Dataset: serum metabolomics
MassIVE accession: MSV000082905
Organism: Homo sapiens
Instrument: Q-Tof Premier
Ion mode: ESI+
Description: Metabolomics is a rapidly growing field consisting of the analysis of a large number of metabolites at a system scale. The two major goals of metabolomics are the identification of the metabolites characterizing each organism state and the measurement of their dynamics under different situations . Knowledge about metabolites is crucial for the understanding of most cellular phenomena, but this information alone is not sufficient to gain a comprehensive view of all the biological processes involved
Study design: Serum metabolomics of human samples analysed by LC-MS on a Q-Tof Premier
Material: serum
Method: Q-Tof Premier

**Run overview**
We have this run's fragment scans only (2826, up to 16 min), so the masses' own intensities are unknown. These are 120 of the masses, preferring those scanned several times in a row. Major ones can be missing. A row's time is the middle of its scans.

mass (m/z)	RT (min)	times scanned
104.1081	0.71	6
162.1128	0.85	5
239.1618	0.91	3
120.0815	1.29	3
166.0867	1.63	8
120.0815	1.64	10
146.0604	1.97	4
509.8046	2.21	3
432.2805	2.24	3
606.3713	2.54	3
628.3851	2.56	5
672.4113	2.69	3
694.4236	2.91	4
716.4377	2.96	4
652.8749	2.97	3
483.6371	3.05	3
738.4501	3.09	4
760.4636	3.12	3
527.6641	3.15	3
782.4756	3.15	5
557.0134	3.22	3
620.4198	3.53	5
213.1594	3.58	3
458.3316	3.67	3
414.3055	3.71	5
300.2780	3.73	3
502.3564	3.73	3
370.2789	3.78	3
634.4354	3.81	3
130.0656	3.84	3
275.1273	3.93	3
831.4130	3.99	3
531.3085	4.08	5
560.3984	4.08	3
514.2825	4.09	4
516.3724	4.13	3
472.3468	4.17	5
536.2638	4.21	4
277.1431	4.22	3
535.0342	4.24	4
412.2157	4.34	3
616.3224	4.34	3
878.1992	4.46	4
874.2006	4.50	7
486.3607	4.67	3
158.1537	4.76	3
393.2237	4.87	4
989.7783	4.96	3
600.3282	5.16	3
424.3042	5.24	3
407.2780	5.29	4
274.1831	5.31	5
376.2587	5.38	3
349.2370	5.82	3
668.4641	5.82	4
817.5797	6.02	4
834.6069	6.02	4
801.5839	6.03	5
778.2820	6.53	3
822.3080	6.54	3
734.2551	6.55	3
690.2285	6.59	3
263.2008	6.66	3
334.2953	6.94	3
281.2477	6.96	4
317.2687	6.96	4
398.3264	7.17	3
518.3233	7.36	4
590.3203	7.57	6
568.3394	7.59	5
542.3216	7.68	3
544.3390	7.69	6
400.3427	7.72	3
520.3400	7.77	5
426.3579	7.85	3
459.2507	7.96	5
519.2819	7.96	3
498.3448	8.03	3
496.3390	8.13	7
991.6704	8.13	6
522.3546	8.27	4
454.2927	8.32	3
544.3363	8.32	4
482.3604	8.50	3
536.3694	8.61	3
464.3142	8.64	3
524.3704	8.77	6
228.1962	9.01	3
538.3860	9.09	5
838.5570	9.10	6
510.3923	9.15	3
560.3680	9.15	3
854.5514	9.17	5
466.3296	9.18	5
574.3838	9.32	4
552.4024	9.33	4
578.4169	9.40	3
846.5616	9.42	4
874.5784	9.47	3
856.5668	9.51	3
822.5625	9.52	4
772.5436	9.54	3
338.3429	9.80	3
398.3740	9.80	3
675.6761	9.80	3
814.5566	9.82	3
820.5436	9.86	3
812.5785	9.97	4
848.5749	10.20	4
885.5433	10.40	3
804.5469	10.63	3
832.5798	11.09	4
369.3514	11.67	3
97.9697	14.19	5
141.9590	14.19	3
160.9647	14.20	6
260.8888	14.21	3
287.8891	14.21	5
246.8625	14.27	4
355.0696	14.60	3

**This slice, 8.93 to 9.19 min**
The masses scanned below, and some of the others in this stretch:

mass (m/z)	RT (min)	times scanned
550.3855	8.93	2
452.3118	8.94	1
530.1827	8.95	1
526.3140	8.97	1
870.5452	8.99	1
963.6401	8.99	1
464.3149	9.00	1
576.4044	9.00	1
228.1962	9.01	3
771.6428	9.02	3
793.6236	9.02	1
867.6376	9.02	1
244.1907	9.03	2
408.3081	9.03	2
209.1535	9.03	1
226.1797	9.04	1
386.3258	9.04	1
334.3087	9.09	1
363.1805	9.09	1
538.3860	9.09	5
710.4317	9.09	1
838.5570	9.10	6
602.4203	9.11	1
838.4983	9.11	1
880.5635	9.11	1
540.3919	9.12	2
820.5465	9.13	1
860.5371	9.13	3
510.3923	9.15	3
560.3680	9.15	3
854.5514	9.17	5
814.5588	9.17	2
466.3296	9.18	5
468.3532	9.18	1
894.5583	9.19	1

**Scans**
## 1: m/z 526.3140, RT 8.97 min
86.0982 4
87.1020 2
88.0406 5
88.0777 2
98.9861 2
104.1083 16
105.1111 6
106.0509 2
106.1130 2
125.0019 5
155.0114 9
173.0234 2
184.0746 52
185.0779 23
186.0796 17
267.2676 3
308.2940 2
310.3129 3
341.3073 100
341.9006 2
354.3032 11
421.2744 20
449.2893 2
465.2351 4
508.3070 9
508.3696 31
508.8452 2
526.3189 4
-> A weak lead: LPS 18:0, C24H48NO9P, [M+H]+.
Assigned peaks:
  86.0982 = C5H12N+
  88.0406 = C3H6NO2+
  104.1083 = C5H14NO+
  155.0114 = C3H8O5P+
  184.0746 = C5H15NO4P+
  341.3073 = C21H41O3+
  354.3032 = C21H40NO3+
  421.2744 = C21H42O6P+
  508.3070 = C24H47NO8P+ (H2O lost)
  526.3189 = C24H49NO9P+ precursor

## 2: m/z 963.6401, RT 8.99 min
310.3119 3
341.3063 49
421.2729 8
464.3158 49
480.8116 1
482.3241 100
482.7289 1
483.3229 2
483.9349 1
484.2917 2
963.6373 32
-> Ion formula C46H97N2O14P2+; adduct and structure open. Likely class: Glycerophospholipids.
Assigned peaks:
  341.3063 = C21H41O3+
  963.6373 = C46H97N2O14P2+ precursor

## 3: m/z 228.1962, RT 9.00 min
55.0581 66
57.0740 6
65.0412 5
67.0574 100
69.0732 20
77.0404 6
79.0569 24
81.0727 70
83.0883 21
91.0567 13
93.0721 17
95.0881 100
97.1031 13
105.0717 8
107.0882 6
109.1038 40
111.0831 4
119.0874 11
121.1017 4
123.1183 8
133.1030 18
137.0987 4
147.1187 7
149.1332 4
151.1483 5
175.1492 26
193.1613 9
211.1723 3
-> Low-mass fragments fit 123.1183 C9H15+.

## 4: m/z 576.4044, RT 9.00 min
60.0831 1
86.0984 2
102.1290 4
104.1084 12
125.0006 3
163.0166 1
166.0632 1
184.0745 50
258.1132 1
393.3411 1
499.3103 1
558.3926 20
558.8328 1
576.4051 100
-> [M+H]+ of LPC 22:2, C30H58NO7P (rule-based lipid annotation).
Assigned peaks:
  102.1290 = C6H16N+
  104.1084 = C5H14NO+
  125.0006 = C2H6O4P+
  184.0745 = C5H15NO4P+
  558.3926 = C30H57NO6P+ (H2O lost)
  576.4051 = C30H59NO7P+ precursor

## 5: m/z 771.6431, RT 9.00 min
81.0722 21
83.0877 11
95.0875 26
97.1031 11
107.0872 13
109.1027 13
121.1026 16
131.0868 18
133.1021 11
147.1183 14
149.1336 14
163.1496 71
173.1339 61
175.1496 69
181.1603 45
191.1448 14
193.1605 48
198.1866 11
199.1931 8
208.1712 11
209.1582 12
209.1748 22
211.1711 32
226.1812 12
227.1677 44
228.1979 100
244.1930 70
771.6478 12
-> Low-mass fragments fit 173.1339 C13H17+, 163.1496 C12H19+, 149.1336 C11H17+, 147.1183 C11H15+, 133.1021 C10H13+, 131.0868 C10H11+, 121.1026 C9H13+, 109.1027 C8H13+, 107.0872 C8H11+.

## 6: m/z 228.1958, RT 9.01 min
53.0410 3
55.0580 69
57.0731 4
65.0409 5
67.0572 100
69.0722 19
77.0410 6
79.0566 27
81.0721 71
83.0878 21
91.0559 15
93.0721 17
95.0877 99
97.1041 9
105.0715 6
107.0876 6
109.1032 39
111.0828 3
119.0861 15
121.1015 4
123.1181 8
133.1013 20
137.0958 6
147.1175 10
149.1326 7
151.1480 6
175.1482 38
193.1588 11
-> Best ion formula, uncertain: C13H26NO2+. This spectrum alone may not be enough to confirm it. Much of the strong signal is not assigned to this ion.

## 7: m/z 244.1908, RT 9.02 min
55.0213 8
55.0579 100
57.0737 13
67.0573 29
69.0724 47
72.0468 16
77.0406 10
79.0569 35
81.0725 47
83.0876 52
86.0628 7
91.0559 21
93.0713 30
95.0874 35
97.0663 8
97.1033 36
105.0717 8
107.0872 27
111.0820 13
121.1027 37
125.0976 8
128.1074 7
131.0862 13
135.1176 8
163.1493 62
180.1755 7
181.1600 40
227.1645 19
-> Ion formula C13H26NO3+; adduct and structure open. This ion alone may not settle the call. Much of the strong signal is not assigned to this ion.

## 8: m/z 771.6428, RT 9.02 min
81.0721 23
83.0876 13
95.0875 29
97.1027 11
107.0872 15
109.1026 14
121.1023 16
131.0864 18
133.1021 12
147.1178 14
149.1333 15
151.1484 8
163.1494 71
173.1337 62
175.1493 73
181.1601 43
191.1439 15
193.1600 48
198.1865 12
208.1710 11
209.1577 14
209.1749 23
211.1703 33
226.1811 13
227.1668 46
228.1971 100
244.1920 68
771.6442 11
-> Low-mass fragments fit 173.1337 C13H17+, 163.1494 C12H19+, 149.1333 C11H17+, 147.1178 C11H15+, 133.1021 C10H13+, 131.0864 C10H11+, 121.1023 C9H13+, 109.1026 C8H13+, 107.0872 C8H11+, 97.1027 C7H13+.

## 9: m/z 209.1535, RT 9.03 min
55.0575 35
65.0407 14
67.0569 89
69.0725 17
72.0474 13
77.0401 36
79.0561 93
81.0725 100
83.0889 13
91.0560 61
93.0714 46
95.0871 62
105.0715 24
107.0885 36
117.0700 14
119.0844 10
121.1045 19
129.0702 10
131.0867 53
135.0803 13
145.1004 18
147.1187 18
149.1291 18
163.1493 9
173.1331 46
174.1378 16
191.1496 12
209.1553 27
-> Ion formula C13H21O2+; adduct and structure open. This ion alone may not settle the call. Much of the strong signal is not assigned to this ion.

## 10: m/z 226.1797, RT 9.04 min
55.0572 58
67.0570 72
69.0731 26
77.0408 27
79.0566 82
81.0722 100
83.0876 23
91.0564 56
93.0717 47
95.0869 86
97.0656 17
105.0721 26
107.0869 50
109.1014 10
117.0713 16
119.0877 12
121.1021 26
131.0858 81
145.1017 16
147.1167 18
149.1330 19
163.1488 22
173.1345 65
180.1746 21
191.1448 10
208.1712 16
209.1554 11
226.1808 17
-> Ion formula C13H24NO2+; adduct and structure open.
Assigned peaks:
  93.0717 = C7H9+
  95.0869 = C7H11+
  97.0656 = C6H9O+
  107.0869 = C8H11+
  109.1014 = C8H13+
  117.0713 = C9H9+
  121.1021 = C9H13+
  131.0858 = C10H11+
  145.1017 = C11H13+
  147.1167 = C11H15+
  149.1330 = C11H17+ (C2H7NO2 lost)
  163.1488 = C12H19+ (CH5NO2 lost)
  173.1345 = C13H17+ (2 H2O + NH3 lost)
  180.1746 = C12H22N+ (CH2O2 lost)
  191.1448 = C13H19O+ (H2O + NH3 lost)
  208.1712 = C13H22NO+ (H2O lost)
  209.1554 = C13H21O2+ (NH3 lost)
  226.1808 = C13H24NO2+ precursor

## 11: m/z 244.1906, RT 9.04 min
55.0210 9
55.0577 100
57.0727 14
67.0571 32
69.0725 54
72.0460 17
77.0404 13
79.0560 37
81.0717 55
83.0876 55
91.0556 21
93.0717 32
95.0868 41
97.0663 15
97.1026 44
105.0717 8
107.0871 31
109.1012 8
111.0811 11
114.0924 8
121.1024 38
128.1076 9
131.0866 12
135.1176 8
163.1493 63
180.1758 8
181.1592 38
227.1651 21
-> Ion formula C13H26NO3+; adduct and structure open.
Assigned peaks:
  72.0460 = C3H6NO+
  91.0556 = C7H7+
  93.0717 = C7H9+
  95.0868 = C7H11+
  97.0663 = C6H9O+
  97.1026 = C7H13+
  105.0717 = C8H9+
  107.0871 = C8H11+
  109.1012 = C8H13+
  111.0811 = C7H11O+
  114.0924 = C6H12NO+
  121.1024 = C9H13+
  128.1076 = C7H14NO+
  131.0866 = C10H11+
  135.1176 = C10H15+
  163.1493 = C12H19+
  180.1758 = C12H22N+ (CH2O2 + H2O lost)
  181.1592 = C12H21O+ (CH5NO2 lost)
  227.1651 = C13H23O3+ (NH3 lost)

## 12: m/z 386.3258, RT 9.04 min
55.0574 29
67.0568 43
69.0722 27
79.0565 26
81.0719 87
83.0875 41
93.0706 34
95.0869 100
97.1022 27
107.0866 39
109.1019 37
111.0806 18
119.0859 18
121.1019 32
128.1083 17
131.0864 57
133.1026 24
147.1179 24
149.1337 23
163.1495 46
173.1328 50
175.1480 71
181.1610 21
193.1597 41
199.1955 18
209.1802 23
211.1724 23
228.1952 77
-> Low-mass fragments fit 163.1495 C12H19+, 149.1337 C11H17+, 147.1179 C11H15+, 133.1026 C10H13+, 131.0864 C10H11+, 121.1019 C9H13+, 119.0859 C9H11+, 109.1019 C8H13+, 107.0866 C8H11+, 97.1022 C7H13+, 95.0869 C7H11+, 93.0706 C7H9+.

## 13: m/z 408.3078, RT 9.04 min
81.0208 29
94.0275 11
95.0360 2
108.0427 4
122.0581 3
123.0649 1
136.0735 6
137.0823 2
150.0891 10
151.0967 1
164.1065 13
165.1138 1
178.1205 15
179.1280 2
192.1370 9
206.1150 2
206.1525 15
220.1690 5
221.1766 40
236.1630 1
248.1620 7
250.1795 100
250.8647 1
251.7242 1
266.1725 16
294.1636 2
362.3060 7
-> Formula candidates: C24H42NO4+, score 0.34.

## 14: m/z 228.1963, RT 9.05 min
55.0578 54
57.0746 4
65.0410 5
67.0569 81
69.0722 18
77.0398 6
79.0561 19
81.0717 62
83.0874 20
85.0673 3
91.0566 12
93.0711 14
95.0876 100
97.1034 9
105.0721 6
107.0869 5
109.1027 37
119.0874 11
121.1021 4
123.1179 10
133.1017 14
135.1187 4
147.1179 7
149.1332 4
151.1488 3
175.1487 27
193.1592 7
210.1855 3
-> Low-mass fragments fit 123.1179 C9H15+, 109.1027 C8H13+.

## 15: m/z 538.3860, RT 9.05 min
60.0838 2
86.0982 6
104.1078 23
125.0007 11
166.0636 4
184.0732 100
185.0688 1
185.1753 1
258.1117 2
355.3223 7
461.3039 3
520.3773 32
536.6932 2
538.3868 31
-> [M+H]+ of LPC 19:0, C27H56NO7P (rule-based lipid annotation). Branching and the place of the chain on the backbone are not determined.
Assigned peaks:
  86.0982 = C5H12N+
  104.1078 = C5H14NO+
  125.0007 = C2H6O4P+
  184.0732 = C5H15NO4P+
  355.3223 = C22H43O3+
  520.3773 = C27H55NO6P+ (H2O lost)
  538.3868 = C27H57NO7P+ precursor

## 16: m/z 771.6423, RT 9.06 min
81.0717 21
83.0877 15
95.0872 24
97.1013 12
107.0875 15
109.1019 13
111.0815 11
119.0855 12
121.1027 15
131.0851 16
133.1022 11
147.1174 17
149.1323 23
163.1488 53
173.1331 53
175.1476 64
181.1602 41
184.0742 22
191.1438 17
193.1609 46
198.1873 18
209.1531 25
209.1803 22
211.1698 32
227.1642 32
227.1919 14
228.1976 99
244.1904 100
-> Low-mass fragments fit 163.1488 C12H19+, 147.1174 C11H15+, 133.1022 C10H13+, 121.1027 C9H13+, 109.1019 C8H13+, 97.1013 C7H13+, 95.0872 C7H11+.

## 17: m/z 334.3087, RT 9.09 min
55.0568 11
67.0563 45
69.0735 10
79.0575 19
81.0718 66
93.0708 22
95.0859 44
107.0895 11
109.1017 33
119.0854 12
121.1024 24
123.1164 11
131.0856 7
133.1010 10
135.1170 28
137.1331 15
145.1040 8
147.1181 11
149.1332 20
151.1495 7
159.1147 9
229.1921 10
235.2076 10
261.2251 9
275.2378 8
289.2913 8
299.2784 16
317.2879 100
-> Ion formula C22H40NO+; adduct and structure open.
Assigned peaks:
  93.0708 = C7H9+
  95.0859 = C7H11+
  109.1017 = C8H13+
  119.0854 = C9H11+
  121.1024 = C9H13+
  123.1164 = C9H15+
  131.0856 = C10H11+
  133.1010 = C10H13+
  135.1170 = C10H15+
  137.1331 = C10H17+
  147.1181 = C11H15+
  149.1332 = C11H17+
  151.1495 = C11H19+
  235.2076 = C16H27O+ (C6H13N lost)
  275.2378 = C19H31O+ (C3H9N lost)
  289.2913 = C21H37+ (CH3NO lost)
  317.2879 = C22H37O+ (NH3 lost)

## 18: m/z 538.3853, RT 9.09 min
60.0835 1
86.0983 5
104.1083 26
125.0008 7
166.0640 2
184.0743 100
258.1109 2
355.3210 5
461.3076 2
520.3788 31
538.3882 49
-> Fragments are those of a lysophosphatidylcholine. Mass fits LPC 19:0, C27H56NO7P, as [M+H]+.
Assigned peaks:
  104.1083 = C5H14NO+
  125.0008 = C2H6O4P+
  184.0743 = C5H15NO4P+
  355.3210 = C22H43O3+
  520.3788 = C27H55NO6P+ (H2O lost)
  538.3882 = C27H57NO7P+ precursor

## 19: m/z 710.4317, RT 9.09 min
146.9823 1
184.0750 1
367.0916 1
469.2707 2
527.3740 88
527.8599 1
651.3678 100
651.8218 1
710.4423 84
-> A weak lead: PC 28:3;O, C36H66NO9P, [M+Na]+.
Assigned peaks:
  651.3678 = C33H57NaO9P+ (C3H9N lost)
  710.4423 = C36H66NNaO9P+ precursor

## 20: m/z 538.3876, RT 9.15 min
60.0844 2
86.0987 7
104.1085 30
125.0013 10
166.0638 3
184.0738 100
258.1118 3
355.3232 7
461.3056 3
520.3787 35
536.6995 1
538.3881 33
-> Level 3: LPC 19:0 | C27H56NO7P | [M+H]+.
Assigned peaks:
  104.1085 = C5H14NO+
  125.0013 = C2H6O4P+
  184.0738 = C5H15NO4P+
  355.3232 = C22H43O3+
  520.3787 = C27H55NO6P+ (H2O lost)
  538.3881 = C27H57NO7P+ precursor

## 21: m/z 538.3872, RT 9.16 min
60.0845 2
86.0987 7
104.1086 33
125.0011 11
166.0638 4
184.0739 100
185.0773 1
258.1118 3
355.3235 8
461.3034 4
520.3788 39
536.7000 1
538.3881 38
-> lysophosphatidylcholine; LPC 19:0; C27H56NO7P; [M+H]+. The spectrum gives chain length, not branching or attachment site.
Assigned peaks:
  104.1086 = C5H14NO+
  125.0011 = C2H6O4P+
  184.0739 = C5H15NO4P+
  355.3235 = C22H43O3+
  520.3788 = C27H55NO6P+ (H2O lost)
  538.3881 = C27H57NO7P+ precursor

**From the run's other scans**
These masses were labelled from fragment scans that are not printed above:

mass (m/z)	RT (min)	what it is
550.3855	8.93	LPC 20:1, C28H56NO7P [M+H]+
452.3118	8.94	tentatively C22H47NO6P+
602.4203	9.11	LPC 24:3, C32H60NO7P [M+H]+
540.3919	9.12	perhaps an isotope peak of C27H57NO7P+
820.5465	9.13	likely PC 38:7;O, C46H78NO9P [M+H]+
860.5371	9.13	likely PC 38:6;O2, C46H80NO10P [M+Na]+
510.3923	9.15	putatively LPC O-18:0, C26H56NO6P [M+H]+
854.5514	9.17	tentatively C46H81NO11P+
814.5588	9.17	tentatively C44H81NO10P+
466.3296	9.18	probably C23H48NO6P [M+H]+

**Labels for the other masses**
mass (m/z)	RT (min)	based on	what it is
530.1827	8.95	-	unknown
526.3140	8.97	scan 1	tentatively LPS 18:0, C24H48NO9P [M+H]+
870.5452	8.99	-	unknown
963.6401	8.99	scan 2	C46H97N2O14P2+
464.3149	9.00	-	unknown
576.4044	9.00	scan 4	LPC 22:2, C30H58NO7P [M+H]+
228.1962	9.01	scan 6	tentatively C13H26NO2+ (the spectrum may be mixed)
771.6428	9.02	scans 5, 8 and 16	unknown
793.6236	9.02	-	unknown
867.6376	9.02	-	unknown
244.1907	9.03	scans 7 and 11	probably C13H26NO3+ (the spectrum may be mixed)
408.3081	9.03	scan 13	unknown
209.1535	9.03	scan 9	probably C13H21O2+ (the spectrum may be mixed)
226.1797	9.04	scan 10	C13H24NO2+
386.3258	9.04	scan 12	unknown
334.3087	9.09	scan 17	C22H40NO+
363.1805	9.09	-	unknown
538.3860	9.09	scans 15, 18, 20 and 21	LPC 19:0, C27H56NO7P [M+H]+
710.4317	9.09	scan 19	tentatively PC 28:3;O, C36H66NO9P [M+Na]+
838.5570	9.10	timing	probably [M+H]+ of the molecule that gives 860.5371 (likely PC 38:6;O2)
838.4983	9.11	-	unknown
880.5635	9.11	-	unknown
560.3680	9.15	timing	probably [M+Na]+ of the molecule that gives 538.3860 (LPC 19:0)
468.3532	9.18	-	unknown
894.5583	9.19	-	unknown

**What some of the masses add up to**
- At 9.09 min, 2 masses probably come from one molecule, LPC 19:0 (C27H56NO7P): 538.3860 [M+H]+ and 560.3680 [M+Na]+.
- At 9.13 min, 2 masses probably come from one molecule, likely PC 38:6;O2 (C46H80NO10P): 860.5371 [M+Na]+ and 838.5570 [M+H]+.